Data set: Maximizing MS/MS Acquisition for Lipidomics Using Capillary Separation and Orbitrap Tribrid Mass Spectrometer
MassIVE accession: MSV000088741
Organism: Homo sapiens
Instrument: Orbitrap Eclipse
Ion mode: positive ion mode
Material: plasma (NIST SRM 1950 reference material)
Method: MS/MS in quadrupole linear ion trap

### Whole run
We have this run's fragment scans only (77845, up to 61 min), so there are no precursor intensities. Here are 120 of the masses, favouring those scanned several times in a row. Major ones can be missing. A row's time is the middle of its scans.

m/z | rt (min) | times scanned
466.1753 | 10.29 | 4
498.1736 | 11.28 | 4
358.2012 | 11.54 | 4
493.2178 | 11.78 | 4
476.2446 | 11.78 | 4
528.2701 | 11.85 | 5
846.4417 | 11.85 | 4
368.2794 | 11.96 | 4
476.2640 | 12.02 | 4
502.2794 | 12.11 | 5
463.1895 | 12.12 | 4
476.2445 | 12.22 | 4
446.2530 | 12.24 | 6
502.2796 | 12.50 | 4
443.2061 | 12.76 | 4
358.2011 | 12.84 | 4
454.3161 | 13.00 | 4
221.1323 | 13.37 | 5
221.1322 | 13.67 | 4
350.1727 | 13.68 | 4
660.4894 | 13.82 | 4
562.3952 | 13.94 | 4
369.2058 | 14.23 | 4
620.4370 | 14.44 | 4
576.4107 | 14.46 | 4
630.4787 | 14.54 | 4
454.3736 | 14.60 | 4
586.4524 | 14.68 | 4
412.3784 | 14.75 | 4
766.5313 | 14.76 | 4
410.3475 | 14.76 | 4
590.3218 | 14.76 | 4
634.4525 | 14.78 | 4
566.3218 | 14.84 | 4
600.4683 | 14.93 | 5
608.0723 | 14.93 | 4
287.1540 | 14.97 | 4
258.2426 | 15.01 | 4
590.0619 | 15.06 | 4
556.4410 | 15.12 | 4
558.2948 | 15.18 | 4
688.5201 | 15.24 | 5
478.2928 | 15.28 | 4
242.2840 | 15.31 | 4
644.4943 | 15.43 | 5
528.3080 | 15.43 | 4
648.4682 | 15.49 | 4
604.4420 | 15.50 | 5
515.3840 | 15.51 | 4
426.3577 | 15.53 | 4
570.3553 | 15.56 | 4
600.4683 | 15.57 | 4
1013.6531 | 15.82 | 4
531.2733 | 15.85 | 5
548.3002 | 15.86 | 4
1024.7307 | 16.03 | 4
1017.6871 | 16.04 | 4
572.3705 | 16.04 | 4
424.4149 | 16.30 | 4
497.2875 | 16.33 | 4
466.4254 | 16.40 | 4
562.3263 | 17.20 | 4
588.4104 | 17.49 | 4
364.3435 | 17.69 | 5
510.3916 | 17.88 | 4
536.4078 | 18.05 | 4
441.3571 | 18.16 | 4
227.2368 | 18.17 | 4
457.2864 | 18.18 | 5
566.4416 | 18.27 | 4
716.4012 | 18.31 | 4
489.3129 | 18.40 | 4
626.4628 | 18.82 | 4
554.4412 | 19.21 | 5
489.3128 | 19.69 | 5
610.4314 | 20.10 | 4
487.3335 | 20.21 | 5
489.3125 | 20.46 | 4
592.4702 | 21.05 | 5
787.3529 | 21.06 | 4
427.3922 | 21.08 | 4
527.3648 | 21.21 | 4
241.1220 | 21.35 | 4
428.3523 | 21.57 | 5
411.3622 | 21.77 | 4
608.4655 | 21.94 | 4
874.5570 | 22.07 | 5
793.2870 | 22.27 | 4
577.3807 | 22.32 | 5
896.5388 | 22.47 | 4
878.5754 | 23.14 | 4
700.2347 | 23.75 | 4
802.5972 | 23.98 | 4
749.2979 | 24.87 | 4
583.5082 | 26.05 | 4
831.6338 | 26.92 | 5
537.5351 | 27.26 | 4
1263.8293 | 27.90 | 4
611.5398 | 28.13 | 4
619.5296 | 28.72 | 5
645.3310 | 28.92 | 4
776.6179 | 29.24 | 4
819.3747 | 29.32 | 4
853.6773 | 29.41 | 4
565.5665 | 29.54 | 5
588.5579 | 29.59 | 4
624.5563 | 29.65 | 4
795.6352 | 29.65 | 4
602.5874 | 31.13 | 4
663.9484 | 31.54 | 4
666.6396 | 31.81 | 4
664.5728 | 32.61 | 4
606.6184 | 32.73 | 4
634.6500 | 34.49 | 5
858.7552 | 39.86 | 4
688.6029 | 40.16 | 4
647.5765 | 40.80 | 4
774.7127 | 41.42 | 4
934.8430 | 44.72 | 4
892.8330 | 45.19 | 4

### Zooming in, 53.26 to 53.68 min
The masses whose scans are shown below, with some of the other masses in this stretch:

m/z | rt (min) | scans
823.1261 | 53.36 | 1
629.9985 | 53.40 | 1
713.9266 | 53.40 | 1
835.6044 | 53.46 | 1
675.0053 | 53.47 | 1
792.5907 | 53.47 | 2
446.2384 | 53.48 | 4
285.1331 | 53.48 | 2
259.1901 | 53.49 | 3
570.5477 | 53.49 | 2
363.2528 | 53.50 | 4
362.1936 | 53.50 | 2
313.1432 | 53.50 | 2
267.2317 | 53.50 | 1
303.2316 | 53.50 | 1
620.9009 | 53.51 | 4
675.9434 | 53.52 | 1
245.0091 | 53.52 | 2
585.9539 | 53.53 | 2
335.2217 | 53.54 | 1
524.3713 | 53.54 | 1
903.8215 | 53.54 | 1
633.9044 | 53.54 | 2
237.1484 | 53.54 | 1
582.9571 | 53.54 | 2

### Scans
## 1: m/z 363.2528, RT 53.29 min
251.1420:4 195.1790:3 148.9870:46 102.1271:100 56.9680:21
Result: Ion formula C22H35O4+; adduct and structure open. A better scan would help confirm this. Much of the strong signal is not assigned to this ion.

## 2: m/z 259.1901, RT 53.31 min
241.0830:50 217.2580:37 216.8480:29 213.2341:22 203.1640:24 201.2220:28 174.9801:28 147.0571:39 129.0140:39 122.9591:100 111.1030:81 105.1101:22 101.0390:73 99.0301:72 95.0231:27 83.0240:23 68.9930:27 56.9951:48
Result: No formula scored well. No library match.

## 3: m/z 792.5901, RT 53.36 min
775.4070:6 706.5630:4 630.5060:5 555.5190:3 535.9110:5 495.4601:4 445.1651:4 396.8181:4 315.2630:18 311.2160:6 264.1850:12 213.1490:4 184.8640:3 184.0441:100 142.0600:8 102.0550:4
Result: Best ion formula, uncertain: C46H83NO7P+.

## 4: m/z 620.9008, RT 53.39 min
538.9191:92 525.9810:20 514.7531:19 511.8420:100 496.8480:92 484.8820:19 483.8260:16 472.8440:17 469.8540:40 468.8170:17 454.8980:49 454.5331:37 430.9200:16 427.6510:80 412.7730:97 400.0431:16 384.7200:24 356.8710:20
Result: Reads as inorganic or metal-containing ion.

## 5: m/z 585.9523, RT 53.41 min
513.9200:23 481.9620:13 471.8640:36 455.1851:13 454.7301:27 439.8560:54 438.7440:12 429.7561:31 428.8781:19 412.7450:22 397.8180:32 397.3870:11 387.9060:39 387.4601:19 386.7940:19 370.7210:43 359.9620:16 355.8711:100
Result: Reads as inorganic or metal-containing ion.

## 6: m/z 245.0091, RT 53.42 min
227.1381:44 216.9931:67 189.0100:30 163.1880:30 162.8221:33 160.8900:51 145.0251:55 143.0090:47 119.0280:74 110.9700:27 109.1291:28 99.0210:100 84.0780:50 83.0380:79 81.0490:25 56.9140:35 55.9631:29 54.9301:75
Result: No formula scored well. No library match.

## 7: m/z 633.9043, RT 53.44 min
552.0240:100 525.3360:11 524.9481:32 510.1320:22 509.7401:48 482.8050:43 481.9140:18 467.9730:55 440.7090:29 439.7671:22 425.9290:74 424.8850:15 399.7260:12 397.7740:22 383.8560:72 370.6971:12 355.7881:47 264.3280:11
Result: Reads as inorganic or metal-containing ion.

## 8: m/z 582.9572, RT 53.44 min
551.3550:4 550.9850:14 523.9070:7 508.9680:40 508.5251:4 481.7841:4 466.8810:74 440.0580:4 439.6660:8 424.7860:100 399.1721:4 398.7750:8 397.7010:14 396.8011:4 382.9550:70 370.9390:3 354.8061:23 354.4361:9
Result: Reads as inorganic or metal-containing ion.

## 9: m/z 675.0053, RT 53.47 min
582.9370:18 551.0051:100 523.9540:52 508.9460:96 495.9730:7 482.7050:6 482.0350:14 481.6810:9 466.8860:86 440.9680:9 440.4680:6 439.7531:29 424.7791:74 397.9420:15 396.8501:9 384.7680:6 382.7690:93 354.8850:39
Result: Reads as inorganic or metal-containing ion.

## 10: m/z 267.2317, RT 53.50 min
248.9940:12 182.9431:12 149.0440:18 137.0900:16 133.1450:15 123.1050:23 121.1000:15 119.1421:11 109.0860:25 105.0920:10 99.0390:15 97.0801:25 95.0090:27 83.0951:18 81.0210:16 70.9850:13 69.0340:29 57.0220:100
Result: Best ion formula, uncertain: C17H31O2+. Much of the strong signal is not assigned to this ion.

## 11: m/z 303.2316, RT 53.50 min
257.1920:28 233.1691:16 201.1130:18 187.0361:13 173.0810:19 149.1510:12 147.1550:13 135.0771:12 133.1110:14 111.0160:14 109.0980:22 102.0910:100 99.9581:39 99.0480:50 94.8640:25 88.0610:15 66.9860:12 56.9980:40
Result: Best ion formula, uncertain: C20H31O2+. Much of the strong signal is not assigned to this ion.

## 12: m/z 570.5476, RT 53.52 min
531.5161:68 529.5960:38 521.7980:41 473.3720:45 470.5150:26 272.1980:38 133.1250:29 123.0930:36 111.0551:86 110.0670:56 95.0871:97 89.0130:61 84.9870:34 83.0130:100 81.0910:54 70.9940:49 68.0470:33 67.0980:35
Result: No formula scored well. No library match.

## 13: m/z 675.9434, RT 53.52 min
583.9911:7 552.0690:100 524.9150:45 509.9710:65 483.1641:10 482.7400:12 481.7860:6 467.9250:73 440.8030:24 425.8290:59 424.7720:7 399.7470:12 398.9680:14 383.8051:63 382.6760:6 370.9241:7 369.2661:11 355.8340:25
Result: Reads as inorganic or metal-containing ion.

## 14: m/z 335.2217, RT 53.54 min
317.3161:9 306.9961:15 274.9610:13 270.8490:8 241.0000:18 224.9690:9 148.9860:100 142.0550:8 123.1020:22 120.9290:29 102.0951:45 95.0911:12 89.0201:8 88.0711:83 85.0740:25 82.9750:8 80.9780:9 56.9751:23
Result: No formula scored well. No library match.

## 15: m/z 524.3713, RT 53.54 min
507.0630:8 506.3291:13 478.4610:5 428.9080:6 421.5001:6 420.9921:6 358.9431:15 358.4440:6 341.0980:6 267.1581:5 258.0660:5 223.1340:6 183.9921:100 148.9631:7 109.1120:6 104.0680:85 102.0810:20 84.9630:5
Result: Best ion formula, uncertain: C26H55NO7P+.

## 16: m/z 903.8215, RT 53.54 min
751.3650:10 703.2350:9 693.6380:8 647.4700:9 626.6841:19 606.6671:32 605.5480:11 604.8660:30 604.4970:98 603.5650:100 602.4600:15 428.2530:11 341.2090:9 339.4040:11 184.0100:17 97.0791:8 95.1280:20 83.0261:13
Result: Best ion formula, uncertain: C57H108NO6+. What was isolated is the M+1 isotope of that ion.

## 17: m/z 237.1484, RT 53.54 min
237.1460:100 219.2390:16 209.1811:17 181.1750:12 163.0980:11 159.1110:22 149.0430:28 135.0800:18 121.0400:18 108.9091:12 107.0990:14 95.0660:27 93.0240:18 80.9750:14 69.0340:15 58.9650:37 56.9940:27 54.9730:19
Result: No formula scored well. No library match.

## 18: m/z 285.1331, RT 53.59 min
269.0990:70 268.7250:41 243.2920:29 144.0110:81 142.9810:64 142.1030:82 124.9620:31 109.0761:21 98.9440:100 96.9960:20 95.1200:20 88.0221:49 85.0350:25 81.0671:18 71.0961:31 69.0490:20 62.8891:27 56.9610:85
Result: No formula scored well. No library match.

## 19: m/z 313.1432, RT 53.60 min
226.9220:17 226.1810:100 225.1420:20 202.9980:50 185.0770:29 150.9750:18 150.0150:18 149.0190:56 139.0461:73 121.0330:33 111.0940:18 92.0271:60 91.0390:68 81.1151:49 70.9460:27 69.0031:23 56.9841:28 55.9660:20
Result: Best ion formula, uncertain: C19H21O4+. Much of the strong signal is not assigned to this ion.

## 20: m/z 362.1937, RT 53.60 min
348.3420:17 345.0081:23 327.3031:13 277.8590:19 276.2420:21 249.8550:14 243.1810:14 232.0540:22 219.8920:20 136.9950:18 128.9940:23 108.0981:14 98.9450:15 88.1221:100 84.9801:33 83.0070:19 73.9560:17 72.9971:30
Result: No formula scored well. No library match.

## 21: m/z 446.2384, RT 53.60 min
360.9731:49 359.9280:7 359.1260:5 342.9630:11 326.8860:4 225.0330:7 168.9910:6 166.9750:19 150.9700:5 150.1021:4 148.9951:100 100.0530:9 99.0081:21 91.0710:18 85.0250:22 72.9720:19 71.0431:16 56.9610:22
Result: Best ion formula, uncertain: C21H36NO9+. Much of the strong signal is not assigned to this ion.

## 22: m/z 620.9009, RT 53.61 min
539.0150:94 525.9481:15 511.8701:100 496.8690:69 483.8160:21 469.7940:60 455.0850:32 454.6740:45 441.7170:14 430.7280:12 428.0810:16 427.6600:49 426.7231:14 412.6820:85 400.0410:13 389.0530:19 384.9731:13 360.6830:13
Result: Reads as inorganic or metal-containing ion.

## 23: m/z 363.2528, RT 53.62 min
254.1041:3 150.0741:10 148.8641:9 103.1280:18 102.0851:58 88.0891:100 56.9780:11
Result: Best ion formula, uncertain: C22H35O4+. A better scan would help confirm this.

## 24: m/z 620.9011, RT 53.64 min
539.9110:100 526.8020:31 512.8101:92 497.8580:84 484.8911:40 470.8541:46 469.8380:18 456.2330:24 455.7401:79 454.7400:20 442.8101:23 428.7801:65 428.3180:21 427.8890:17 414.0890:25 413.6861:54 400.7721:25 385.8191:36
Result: Reads as inorganic or metal-containing ion.

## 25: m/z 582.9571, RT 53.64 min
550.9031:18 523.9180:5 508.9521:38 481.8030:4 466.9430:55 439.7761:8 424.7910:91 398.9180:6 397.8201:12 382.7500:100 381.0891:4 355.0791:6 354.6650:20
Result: Reads as inorganic or metal-containing ion.

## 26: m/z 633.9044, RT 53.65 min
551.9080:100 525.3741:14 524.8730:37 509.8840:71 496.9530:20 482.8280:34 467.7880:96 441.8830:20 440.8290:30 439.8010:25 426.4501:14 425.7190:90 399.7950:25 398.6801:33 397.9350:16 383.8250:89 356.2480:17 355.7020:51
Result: Reads as inorganic or metal-containing ion.

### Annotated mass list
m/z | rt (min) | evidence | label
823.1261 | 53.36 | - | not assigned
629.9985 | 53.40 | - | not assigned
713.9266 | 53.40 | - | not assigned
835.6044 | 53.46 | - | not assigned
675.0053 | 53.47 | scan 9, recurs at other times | probably an inorganic or metal-containing ion (perhaps background, or a peak's tail)
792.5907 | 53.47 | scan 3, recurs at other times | tentatively C46H83NO7P+ (perhaps background, or a peak's tail)
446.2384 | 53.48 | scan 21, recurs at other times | tentatively C21H36NO9+ (the spectrum may be mixed) (perhaps background, or a peak's tail)
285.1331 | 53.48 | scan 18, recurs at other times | not assigned (perhaps background, or a peak's tail)
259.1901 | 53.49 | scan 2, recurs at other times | not assigned (perhaps background, or a peak's tail)
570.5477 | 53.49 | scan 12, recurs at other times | not assigned (perhaps background, or a peak's tail)
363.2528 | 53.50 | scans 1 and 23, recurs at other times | probably C22H35O4+ (the spectrum may be mixed) (perhaps background, or a peak's tail)
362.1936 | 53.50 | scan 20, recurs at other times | not assigned (perhaps background, or a peak's tail)
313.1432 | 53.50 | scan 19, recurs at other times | tentatively C19H21O4+ (the spectrum may be mixed) (perhaps background, or a peak's tail)
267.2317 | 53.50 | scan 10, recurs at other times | tentatively C17H31O2+ (the spectrum may be mixed) (perhaps background, or a peak's tail)
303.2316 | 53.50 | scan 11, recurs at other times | tentatively C20H31O2+ (the spectrum may be mixed) (perhaps background, or a peak's tail)
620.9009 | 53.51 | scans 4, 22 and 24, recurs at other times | probably an inorganic or metal-containing ion (perhaps background, or a peak's tail)
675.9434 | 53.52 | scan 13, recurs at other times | probably an inorganic or metal-containing ion (perhaps background, or a peak's tail)
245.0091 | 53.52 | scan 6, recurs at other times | not assigned (perhaps background, or a peak's tail)
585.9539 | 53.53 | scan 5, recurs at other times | probably an inorganic or metal-containing ion (perhaps background, or a peak's tail)
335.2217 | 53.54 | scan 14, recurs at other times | not assigned (perhaps background, or a peak's tail)
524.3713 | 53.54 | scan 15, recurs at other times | tentatively C26H55NO7P+ (perhaps background, or a peak's tail)
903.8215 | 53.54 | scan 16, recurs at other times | perhaps an isotope peak of C57H108NO6+ (perhaps background, or a peak's tail)
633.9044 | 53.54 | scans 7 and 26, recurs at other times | probably an inorganic or metal-containing ion (perhaps background, or a peak's tail)
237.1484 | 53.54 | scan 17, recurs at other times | not assigned (perhaps background, or a peak's tail)
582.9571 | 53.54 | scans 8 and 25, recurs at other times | probably an inorganic or metal-containing ion (perhaps background, or a peak's tail)